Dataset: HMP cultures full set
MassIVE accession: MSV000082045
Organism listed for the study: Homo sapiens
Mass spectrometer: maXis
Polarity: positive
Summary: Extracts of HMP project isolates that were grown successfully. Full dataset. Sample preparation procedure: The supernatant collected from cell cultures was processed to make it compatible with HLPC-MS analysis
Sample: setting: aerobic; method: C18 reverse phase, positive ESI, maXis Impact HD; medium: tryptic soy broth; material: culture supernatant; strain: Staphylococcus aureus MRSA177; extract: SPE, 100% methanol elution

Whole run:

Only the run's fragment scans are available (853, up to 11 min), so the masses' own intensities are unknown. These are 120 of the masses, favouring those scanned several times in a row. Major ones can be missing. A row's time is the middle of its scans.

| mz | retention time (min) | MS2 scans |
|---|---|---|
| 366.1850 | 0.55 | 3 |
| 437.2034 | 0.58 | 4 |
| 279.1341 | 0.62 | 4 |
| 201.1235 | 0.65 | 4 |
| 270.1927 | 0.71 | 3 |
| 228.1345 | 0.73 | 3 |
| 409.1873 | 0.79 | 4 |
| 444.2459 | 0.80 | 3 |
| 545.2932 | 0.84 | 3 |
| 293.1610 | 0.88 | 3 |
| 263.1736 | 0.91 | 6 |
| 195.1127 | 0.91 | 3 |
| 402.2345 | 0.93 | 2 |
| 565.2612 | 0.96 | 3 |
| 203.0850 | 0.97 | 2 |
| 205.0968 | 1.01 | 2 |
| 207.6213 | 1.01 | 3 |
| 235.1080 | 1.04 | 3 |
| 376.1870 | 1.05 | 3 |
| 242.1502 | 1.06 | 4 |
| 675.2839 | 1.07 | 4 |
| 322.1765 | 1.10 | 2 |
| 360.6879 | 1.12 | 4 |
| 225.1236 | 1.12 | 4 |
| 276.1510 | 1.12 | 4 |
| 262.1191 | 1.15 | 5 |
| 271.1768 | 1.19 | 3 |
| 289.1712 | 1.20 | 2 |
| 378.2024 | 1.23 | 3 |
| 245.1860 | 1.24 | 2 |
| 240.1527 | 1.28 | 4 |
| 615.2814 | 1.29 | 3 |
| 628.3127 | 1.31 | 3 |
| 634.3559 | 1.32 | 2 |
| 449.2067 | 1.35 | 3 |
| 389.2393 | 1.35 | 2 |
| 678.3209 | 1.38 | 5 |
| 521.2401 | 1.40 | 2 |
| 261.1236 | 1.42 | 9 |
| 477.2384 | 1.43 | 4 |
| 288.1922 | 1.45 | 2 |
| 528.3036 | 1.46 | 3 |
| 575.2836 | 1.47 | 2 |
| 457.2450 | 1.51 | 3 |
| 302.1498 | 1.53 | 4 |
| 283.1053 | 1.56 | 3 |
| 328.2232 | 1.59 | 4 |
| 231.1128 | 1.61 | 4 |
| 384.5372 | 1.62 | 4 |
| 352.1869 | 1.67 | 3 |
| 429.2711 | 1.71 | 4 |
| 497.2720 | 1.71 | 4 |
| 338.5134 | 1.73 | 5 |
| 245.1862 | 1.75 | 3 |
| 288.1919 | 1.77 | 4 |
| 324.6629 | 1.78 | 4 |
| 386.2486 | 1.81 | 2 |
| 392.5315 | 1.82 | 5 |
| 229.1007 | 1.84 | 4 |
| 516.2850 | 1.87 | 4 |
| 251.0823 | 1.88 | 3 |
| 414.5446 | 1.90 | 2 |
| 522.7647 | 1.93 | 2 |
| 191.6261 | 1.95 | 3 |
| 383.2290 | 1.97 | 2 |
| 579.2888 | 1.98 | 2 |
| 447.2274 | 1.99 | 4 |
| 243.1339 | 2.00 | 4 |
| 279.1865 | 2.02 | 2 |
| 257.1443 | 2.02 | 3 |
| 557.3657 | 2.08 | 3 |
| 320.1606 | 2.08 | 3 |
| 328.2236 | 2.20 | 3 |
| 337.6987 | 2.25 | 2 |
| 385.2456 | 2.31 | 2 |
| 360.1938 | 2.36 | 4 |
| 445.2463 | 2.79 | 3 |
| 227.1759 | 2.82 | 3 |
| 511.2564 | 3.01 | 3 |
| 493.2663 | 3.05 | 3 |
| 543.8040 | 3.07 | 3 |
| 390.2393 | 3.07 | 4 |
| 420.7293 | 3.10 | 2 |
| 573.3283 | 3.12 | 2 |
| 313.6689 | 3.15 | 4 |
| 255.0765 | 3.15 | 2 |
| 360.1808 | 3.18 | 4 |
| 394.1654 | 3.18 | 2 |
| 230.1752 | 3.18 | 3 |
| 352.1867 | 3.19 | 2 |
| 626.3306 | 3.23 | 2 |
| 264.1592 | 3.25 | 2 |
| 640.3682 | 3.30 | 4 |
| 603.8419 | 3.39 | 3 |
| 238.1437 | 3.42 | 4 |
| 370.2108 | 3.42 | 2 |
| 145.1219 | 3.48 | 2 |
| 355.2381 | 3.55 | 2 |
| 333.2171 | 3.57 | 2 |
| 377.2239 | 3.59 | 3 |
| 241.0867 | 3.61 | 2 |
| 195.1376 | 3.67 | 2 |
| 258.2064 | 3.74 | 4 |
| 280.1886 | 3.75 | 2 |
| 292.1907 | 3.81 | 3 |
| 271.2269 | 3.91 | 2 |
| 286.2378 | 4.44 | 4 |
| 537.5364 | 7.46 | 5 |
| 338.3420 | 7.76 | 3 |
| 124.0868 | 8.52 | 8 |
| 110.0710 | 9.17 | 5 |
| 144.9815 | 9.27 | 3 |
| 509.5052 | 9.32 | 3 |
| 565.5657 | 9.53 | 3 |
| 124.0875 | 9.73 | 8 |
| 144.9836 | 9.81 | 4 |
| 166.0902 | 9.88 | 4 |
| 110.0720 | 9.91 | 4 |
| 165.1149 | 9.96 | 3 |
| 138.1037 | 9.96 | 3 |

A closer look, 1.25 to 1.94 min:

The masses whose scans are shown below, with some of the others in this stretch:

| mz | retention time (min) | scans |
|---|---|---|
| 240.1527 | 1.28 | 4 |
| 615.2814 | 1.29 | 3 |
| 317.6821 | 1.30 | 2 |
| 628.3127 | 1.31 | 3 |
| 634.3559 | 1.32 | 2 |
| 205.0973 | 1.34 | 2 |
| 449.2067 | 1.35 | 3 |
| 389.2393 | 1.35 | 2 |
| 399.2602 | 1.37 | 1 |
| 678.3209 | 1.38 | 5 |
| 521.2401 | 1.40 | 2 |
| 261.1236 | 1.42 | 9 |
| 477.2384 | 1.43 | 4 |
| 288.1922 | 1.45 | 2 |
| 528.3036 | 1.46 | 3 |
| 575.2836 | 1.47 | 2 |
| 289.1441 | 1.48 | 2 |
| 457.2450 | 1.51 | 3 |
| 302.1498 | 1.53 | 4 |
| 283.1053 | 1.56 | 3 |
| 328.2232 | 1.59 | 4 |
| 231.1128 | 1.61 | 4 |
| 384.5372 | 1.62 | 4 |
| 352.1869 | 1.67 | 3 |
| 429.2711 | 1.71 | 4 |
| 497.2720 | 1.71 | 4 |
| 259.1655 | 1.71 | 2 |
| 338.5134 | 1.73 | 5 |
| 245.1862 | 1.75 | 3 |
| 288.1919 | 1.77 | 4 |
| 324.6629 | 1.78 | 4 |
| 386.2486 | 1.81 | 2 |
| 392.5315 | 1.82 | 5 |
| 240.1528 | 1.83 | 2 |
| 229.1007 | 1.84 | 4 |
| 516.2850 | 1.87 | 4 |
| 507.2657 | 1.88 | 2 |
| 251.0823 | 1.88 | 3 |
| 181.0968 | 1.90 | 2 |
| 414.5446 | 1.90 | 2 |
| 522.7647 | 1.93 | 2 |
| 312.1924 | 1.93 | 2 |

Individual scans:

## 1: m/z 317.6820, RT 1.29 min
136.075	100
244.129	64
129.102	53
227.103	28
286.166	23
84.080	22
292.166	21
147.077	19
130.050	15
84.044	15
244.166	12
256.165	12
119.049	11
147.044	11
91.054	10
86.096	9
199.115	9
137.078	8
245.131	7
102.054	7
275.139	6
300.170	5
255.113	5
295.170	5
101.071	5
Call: Fragments with one fitting formula: 102.054 C4H8NO2+, 91.054 C7H7+, 86.096 C5H12N+, 84.080 C5H10N+, 84.044 C4H6NO+. Commonly read as 84.080 (lysine or pipecolate immonium), though other structures fit.

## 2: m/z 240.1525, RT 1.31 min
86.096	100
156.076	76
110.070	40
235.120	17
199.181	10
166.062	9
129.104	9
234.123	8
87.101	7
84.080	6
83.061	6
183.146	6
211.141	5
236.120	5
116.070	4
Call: Fragments with one fitting formula: 86.096 C5H12N+, 84.080 C5H10N+, 83.061 C4H7N2+. Commonly read as 86.096 (leucine or isoleucine immonium), though other structures fit.

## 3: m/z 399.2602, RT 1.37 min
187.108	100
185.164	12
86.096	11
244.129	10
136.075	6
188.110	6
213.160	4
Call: C19H35N4O5+; most likely C19H34N4O5 as [M+H]+. No structure assigned. (p = 0.79). Likely class: Polypeptides.
Fragment ions: 244.129: C10H18N3O4+ | 213.160: C11H21N2O2+ | 187.108: C8H15N2O3+ | 185.164: C10H21N2O+ | 136.075: C8H10NO+ | 86.096: C5H12N+
Ranked candidates for C19H34N4O5 [M+H]+: CCC(C)C(NC(=O)C(N)C(C)C)C(=O)N1CCCC1C(=O)NC(C)C(=O)O (in silico): 7% | CC(C)CC(N)C(=O)NC(C(=O)N1CCCC1C(=O)NC(C)C(=O)O)C(C)C (in silico): 5% | CCC(C)C(N)C(=O)NC(C(=O)N1CCCC1C(=O)NC(C)C(=O)O)C(C)C (in silico): 3% | CC(C)CC(NC(=O)C(N)C(C)C)C(=O)N1CCCC1C(=O)NC(C)C(=O)O (in silico): 3% | something else: 82%

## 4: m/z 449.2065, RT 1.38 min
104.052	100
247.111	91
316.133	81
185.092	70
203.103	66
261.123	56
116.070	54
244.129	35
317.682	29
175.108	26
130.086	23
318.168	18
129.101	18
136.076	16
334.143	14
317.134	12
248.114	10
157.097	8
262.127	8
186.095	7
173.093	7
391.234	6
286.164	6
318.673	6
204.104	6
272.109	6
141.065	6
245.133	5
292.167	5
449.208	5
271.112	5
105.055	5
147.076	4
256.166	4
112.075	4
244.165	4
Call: Likely CSCCC(NC(=O)C(NC(=O)C(N)C(C)O)C(C)O)C(=O)N1CCCC1C(=O)O or a close isomer (C18H32N4O7S, [M+H]+). (p = 0.76). Likely class: Carboxylic acids and derivatives.
Fragment ions: 449.208: C18H33N4O7S+ precursor | 334.143: C13H24N3O5S+ | 316.133: C13H22N3O4S+ | 286.164: C14H24NO5+ | 272.109: C16H18NOS+ | 271.112: C12H19N2O3S+ | 256.166: C12H22N3O3+ | 247.111: C10H19N2O3S+ | 244.165: C11H22N3O3+ | 244.129: C10H18N3O4+ | 203.103: C8H15N2O4+ | 185.092: C8H13N2O3+ | 175.108: C7H15N2O3+ | 173.093: C7H13N2O3+ | 157.097: C7H13N2O2+ | 147.076: C5H11N2O3+ | 141.065: C6H9N2O2+ | 136.076: C8H10NO+ | 130.086: C6H12NO2+ | 129.101: C6H13N2O+ | 116.070: C5H10NO2+ | 112.075: C6H10NO+ | 104.052: C4H10NS+

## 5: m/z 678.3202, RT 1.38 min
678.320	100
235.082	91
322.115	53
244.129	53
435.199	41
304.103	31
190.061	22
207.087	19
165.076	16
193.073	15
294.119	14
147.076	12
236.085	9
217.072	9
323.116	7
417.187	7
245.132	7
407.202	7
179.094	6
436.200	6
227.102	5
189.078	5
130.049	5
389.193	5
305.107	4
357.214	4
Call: Ion formula probably C29H44N9O10+. (p = 0.84).
Fragment ions: 678.320: C29H44N9O10+ precursor | 190.061: C9H8N3O2+ | 147.076: C5H11N2O3+ | 130.049: C5H8NO3+

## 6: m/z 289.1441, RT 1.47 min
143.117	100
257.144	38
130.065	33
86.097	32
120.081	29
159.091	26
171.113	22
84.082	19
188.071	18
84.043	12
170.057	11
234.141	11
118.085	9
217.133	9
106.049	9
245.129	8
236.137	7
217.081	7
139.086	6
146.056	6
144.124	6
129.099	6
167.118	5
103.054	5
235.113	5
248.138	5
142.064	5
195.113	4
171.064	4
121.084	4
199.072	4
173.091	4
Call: Fragments with one fitting formula: 167.118 C9H15N2O+, 159.091 C10H11N2+, 130.065 C9H8N+, 86.097 C5H12N+, 84.082 C5H10N+. Commonly read as 159.091 (tryptophan immonium), 130.065 (indole methylene), 86.097 (leucine or isoleucine immonium), though other structures fit.

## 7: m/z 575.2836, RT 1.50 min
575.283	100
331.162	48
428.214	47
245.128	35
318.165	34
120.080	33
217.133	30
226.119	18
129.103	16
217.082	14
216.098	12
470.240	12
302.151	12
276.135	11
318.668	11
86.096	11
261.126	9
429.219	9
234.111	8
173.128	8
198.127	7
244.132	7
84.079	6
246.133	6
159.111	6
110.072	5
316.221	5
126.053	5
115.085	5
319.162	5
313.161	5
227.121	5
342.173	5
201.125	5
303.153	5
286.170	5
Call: C27H39N6O8+; most likely C27H38N6O8 as [M+H]+. No structure assigned. (p = 0.81).
Fragment ions: 575.283: C27H39N6O8+ precursor | 470.240: C24H32N5O5+ | 318.165: C13H24N3O6+ | 286.170: C8H24N5O6+ | 261.126: C19H17O+ | 245.128: C14H17N2O2+ | 244.132: C15H18NO2+ | 234.111: C13H16NO3+ | 226.119: C10H16N3O3+ | 217.133: C13H17N2O+ | 216.098: C8H14N3O4+ | 201.125: C12H15N3+• | 198.127: C14H16N+ | 173.128: C8H17N2O2+ | 129.103: C6H13N2O+ | 126.053: C4H6N4O+• | 110.072: C5H8N3+ | 86.096: C5H12N+ | 84.079: C5H10N+
Ranked candidates for C27H38N6O8 [M+H]+: NC(=O)CCC(NC(=O)C1CCCN1C(=O)C1CCCN1C(=O)C(N)Cc1ccccc1)C(=O)NC(CO)C(=O)O: 48% | something else: 52%

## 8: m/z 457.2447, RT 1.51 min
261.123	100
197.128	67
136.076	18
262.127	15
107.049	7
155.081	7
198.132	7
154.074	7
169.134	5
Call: Tentatively Mabetailiamide, CC(C)C1NC(=O)C2CCCN2C(=O)C(Cc2ccc(O)cc2)NC(=O)C2CCCN2C1=O or a related isomer (C24H32N4O5, [M+H]+). (p = 0.60). Likely class: Carboxylic acids and derivatives.
Fragment ions: 261.123: C14H17N2O3+ | 197.128: C10H17N2O2+ | 169.134: C9H17N2O+ | 155.081: C7H11N2O2+ | 136.076: C8H10NO+ | 107.049: C7H7O+

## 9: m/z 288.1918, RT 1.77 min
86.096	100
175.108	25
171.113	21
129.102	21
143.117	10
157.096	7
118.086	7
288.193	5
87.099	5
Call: C13H26N3O4+; most likely C13H25N3O4 as [M+H]+. No structure assigned. (p = 1.00).
Fragment ions: 288.193: C13H26N3O4+ precursor | 175.108: C7H15N2O3+ | 171.113: C8H15N2O2+ | 157.096: C7H13N2O2+ | 143.117: C7H15N2O+ | 129.102: C6H13N2O+ | 118.086: C5H12NO2+ | 86.096: C5H12N+
Ranked candidates for C13H25N3O4 [M+H]+: Gly-Val-Leu, CC(C)CC(NC(=O)C(NC(=O)CN)C(C)C)C(=O)O: 10% | Gly-Leu-Val, CC(C)CC(NC(=O)CN)C(=O)NC(C(=O)O)C(C)C: 8% | Leu-Gly-Val, CC(C)CC(N)C(=O)NCC(=O)NC(C(=O)O)C(C)C: 7% | Gly-Ile-Val, CCC(C)C(NC(=O)CN)C(=O)NC(C(=O)O)C(C)C: 6% | Gly-Val-Ile, CCC(C)C(NC(=O)C(NC(=O)CN)C(C)C)C(=O)O: 5% | something else: 64%

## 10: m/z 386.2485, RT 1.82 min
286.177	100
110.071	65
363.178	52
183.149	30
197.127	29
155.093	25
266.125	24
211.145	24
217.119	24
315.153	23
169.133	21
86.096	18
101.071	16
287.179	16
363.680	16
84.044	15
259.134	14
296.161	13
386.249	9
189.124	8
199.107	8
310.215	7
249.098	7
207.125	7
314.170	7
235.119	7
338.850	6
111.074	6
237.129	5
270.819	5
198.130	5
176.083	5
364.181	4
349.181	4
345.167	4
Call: Fragments with one fitting formula: 101.071 C4H9N2O+, 86.096 C5H12N+, 84.044 C4H6NO+. Commonly read as 86.096 (leucine or isoleucine immonium), though other structures fit.

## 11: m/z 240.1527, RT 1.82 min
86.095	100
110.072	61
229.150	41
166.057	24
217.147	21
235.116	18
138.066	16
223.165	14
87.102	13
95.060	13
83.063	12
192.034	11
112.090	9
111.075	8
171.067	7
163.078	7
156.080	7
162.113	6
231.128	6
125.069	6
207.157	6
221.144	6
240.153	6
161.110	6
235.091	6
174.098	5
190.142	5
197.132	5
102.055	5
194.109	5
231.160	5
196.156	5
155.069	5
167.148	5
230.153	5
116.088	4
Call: Fragments with one fitting formula: 95.060 C5H7N2+, 86.095 C5H12N+. Commonly read as 86.095 (leucine or isoleucine immonium), though other structures fit.

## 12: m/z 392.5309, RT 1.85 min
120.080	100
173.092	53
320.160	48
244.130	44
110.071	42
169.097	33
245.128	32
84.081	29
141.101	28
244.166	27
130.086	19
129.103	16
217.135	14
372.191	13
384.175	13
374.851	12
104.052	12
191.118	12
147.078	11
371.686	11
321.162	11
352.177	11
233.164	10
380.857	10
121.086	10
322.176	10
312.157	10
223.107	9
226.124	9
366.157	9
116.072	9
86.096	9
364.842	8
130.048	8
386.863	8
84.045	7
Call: Fragments with one fitting formula: 86.096 C5H12N+, 84.081 C5H10N+, 84.045 C4H6NO+. Commonly read as 84.081 (lysine or pipecolate immonium), though other structures fit.

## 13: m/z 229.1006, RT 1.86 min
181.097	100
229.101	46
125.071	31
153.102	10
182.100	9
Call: Tentatively cyclo(methionylpropyl), CSCCC1NC(=O)C2CCCN2C1=O or a related isomer (C10H16N2O2S, [M+H]+). (p = 0.60).
Fragment ions: 229.101: C10H17N2O2S+ precursor | 181.097: C9H13N2O2+ (CH4S lost) | 153.102: C8H13N2O+ (C2H4OS lost) | 125.071: C6H9N2O+

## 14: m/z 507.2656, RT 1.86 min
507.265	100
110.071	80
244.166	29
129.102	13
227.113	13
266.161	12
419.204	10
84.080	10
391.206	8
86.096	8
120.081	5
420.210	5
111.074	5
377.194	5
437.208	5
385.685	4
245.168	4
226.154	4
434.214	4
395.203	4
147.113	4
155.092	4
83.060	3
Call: Fragments with one fitting formula: 86.096 C5H12N+, 84.080 C5H10N+. Candidate ion formulas, none certain: C21H39N4O10+, score 0.36.

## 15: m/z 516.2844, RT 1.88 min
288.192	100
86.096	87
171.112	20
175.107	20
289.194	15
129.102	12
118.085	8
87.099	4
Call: Fragments with one fitting formula: 118.085 C5H12NO2+, 86.096 C5H12N+. Commonly read as 86.096 (leucine or isoleucine immonium), though other structures fit.

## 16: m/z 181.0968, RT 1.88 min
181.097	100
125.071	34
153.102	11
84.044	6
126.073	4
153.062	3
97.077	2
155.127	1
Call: Composition C9H13N2O2+; not identified further. This scan alone may not settle the call. (p = 0.96).
Fragment ions: 181.097: C9H13N2O2+ precursor | 153.102: C8H13N2O+ (CO lost) | 125.071: C6H9N2O+ (C3H4O lost) | 97.077: C5H9N2+ (C4H4O2 lost) | 84.044: C4H6NO+ (C5H7NO lost)

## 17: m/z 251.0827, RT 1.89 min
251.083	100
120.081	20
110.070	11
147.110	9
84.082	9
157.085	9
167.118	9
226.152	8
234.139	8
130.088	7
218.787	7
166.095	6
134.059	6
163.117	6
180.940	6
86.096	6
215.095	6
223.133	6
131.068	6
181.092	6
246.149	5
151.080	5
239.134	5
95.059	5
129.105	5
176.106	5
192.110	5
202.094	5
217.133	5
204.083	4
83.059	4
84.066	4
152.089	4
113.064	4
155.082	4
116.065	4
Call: Elutes with scan 13, and together they fit one molecule, C10H16N2O2S, as [M+H]+ there and [M+Na]+ here. So this ion is probably C10H16N2NaO2S+.

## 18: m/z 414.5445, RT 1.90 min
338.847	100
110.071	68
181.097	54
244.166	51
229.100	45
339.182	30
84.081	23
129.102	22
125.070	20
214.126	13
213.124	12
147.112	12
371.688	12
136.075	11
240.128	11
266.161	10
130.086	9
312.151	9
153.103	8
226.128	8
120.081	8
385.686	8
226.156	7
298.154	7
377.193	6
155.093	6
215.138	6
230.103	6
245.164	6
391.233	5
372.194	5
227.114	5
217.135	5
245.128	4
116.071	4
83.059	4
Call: Fragments with one fitting formula: 153.103 C8H13N2O+, 84.081 C5H10N+. Commonly read as 84.081 (lysine or pipecolate immonium), though other structures fit.

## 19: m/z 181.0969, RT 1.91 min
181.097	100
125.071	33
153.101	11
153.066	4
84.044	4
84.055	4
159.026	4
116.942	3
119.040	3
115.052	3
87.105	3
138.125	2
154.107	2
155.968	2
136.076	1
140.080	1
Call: Composition C9H13N2O2+; not identified further. Possibly formed in the source. (p = 1.00).
Fragment ions: 181.097: C9H13N2O2+ precursor | 153.101: C8H13N2O+ (CO lost) | 153.066: C7H9N2O2+ (C2H4 lost) | 136.076: C8H10NO+ (CH3NO lost) | 125.071: C6H9N2O+ (C3H4O lost) | 84.044: C4H6NO+ (C5H7NO lost)

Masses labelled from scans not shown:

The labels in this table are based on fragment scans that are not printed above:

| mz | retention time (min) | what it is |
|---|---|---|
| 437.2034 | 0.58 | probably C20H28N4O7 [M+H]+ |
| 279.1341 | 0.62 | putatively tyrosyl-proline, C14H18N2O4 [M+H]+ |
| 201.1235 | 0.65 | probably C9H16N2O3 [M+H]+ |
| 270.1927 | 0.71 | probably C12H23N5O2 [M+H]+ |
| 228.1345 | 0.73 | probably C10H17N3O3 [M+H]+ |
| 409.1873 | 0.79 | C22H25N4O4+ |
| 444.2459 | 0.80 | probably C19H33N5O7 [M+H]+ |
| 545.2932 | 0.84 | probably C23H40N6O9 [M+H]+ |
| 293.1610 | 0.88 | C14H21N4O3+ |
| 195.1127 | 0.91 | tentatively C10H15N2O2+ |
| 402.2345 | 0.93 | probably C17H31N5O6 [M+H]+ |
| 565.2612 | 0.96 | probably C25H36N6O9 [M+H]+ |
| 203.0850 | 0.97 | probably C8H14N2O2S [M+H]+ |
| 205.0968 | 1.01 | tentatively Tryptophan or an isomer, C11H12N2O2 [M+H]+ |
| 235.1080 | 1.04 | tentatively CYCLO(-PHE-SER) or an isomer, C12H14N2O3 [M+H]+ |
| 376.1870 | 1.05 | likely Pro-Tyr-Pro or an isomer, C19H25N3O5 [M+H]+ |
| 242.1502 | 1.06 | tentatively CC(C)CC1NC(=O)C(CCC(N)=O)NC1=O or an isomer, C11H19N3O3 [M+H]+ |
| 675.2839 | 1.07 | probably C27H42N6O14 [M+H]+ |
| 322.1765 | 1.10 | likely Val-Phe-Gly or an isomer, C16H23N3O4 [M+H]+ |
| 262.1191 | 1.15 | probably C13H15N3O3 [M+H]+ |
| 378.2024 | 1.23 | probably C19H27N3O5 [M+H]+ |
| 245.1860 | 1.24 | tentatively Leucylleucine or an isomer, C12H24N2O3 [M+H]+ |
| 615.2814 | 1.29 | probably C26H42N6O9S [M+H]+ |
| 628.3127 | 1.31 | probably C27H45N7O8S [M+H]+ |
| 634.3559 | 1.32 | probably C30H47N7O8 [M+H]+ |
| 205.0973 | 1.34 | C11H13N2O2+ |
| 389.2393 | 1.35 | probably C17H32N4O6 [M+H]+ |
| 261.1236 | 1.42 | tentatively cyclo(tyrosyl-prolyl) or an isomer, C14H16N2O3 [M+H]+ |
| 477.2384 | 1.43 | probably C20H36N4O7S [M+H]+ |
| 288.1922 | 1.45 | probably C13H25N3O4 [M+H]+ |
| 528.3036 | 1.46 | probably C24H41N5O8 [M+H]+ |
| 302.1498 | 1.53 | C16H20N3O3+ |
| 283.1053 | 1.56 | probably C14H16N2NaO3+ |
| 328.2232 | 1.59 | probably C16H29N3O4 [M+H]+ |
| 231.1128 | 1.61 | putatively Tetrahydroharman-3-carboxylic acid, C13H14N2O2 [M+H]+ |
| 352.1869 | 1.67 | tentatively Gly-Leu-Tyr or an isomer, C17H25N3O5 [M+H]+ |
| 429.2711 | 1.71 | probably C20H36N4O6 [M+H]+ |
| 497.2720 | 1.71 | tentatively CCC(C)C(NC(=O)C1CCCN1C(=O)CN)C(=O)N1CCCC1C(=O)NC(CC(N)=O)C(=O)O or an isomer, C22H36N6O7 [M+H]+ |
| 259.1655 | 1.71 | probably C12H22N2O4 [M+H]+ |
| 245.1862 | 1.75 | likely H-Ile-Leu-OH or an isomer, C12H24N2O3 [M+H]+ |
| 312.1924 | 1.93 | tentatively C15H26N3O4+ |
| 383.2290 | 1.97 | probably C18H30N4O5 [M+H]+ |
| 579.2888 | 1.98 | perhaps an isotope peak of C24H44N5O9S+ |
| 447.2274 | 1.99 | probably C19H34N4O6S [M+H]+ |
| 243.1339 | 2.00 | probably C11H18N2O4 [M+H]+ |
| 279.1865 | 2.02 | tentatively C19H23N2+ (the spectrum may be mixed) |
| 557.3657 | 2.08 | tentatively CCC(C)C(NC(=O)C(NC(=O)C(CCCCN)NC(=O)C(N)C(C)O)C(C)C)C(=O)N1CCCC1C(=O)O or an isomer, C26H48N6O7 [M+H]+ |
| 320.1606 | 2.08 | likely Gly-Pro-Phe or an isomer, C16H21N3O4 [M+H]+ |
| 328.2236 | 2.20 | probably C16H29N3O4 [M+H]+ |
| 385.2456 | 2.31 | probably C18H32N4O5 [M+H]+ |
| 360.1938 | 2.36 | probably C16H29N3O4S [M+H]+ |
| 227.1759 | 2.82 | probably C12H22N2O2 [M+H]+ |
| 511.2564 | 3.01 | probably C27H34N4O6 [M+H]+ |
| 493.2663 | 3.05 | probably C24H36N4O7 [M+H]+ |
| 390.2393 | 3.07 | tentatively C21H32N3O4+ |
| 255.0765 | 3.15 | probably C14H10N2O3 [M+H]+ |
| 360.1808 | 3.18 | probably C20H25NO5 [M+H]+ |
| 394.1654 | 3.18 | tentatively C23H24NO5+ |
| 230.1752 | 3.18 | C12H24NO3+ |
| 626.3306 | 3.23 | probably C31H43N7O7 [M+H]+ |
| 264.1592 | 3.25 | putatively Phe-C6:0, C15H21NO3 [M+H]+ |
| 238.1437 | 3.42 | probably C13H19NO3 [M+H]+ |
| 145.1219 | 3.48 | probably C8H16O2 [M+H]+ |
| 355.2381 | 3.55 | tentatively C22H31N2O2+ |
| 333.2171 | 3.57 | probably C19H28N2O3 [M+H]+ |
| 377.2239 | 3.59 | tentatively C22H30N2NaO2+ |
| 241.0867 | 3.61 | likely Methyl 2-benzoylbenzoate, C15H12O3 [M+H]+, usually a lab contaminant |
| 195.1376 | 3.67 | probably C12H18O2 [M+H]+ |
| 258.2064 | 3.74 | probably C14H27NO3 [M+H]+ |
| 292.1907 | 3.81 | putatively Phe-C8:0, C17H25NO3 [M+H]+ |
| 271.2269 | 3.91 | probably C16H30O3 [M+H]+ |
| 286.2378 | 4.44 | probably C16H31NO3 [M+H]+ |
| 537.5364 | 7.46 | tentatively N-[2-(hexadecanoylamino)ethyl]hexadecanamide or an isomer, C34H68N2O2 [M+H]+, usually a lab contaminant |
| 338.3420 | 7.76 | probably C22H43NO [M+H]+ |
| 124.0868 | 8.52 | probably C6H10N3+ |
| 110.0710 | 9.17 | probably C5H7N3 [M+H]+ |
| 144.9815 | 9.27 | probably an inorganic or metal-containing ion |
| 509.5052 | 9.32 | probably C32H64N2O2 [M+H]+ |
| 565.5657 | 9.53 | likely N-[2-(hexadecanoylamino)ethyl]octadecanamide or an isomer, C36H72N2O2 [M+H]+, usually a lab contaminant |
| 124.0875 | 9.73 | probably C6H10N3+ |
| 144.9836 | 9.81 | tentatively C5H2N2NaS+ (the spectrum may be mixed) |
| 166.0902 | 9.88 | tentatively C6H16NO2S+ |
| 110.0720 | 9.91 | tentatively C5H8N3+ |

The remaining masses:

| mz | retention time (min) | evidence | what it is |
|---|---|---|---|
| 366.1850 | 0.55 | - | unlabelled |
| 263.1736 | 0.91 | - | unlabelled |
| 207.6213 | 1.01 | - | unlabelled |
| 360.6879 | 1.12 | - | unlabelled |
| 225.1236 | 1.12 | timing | probably [M+H-NH3]+ of the molecule that gives 242.1502 (tentatively CC(C)CC1NC(=O)C(CCC(N)=O)NC1=O or an isomer) |
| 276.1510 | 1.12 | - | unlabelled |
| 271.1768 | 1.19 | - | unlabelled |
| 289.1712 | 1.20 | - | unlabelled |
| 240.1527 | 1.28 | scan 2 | unlabelled |
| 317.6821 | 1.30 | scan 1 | unlabelled |
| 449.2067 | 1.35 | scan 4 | likely CSCCC(NC(=O)C(NC(=O)C(N)C(C)O)C(C)O)C(=O)N1CCCC1C(=O)O or an isomer, C18H32N4O7S [M+H]+ |
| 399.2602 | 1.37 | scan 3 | probably C19H34N4O5 [M+H]+ |
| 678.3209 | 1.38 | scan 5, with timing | tentatively C29H44N9O10+, though it may just be [M+2Na-H]+ of the molecule that gives 634.3559 (C30H47N7O8) |
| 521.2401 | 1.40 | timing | probably [2M+H]+ of the molecule that gives 261.1236 (tentatively cyclo(tyrosyl-prolyl) or an isomer) |
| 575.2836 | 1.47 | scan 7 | probably C27H38N6O8 [M+H]+ |
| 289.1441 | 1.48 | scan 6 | unlabelled |
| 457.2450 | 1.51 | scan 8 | tentatively Mabetailiamide or an isomer, C24H32N4O5 [M+H]+ |
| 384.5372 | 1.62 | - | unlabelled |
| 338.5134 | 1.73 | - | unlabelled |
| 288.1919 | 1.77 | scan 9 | probably C13H25N3O4 [M+H]+ |
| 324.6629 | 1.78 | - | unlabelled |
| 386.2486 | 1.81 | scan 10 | unlabelled |
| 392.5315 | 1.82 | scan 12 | unlabelled |
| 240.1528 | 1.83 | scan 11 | unlabelled |
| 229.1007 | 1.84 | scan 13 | tentatively cyclo(methionylpropyl) or an isomer, C10H16N2O2S [M+H]+ |
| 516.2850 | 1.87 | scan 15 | unlabelled |
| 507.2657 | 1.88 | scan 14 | unlabelled |
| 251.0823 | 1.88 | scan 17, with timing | probably [M+Na]+ of the molecule that gives 229.1007 (tentatively cyclo(methionylpropyl) or an isomer) |
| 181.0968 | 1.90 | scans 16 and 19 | probably C9H13N2O2+ |
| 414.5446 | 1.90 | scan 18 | unlabelled |
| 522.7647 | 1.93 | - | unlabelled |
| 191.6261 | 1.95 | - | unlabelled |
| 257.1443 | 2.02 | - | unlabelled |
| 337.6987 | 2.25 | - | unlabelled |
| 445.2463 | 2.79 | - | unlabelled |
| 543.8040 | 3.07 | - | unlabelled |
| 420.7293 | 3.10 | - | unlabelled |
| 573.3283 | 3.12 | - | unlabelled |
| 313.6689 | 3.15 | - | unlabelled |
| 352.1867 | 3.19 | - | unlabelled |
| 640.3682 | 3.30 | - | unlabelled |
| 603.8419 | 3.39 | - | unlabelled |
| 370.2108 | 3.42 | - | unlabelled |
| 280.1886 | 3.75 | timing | probably [M+Na]+ of the molecule that gives 258.2064 (C14H27NO3) |
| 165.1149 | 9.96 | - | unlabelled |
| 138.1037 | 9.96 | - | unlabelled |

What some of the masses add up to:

- At 1.06 min, 2 masses probably come from one molecule, tentatively CC(C)CC1NC(=O)C(CCC(N)=O)NC1=O or an isomer (C11H19N3O3): 242.1502 [M+H]+ and 225.1236 [M+H-NH3]+.
- At 1.42 min, 2 masses probably come from one molecule, tentatively cyclo(tyrosyl-prolyl) or an isomer (C14H16N2O3): 261.1236 [M+H]+ and 521.2401 [2M+H]+.
- At 1.84 min, 2 masses probably come from one molecule, tentatively cyclo(methionylpropyl) or an isomer (C10H16N2O2S): 229.1007 [M+H]+ and 251.0823 [M+Na]+.
- At 3.74 min, 2 masses probably come from one molecule, C14H27NO3: 258.2064 [M+H]+ and 280.1886 [M+Na]+.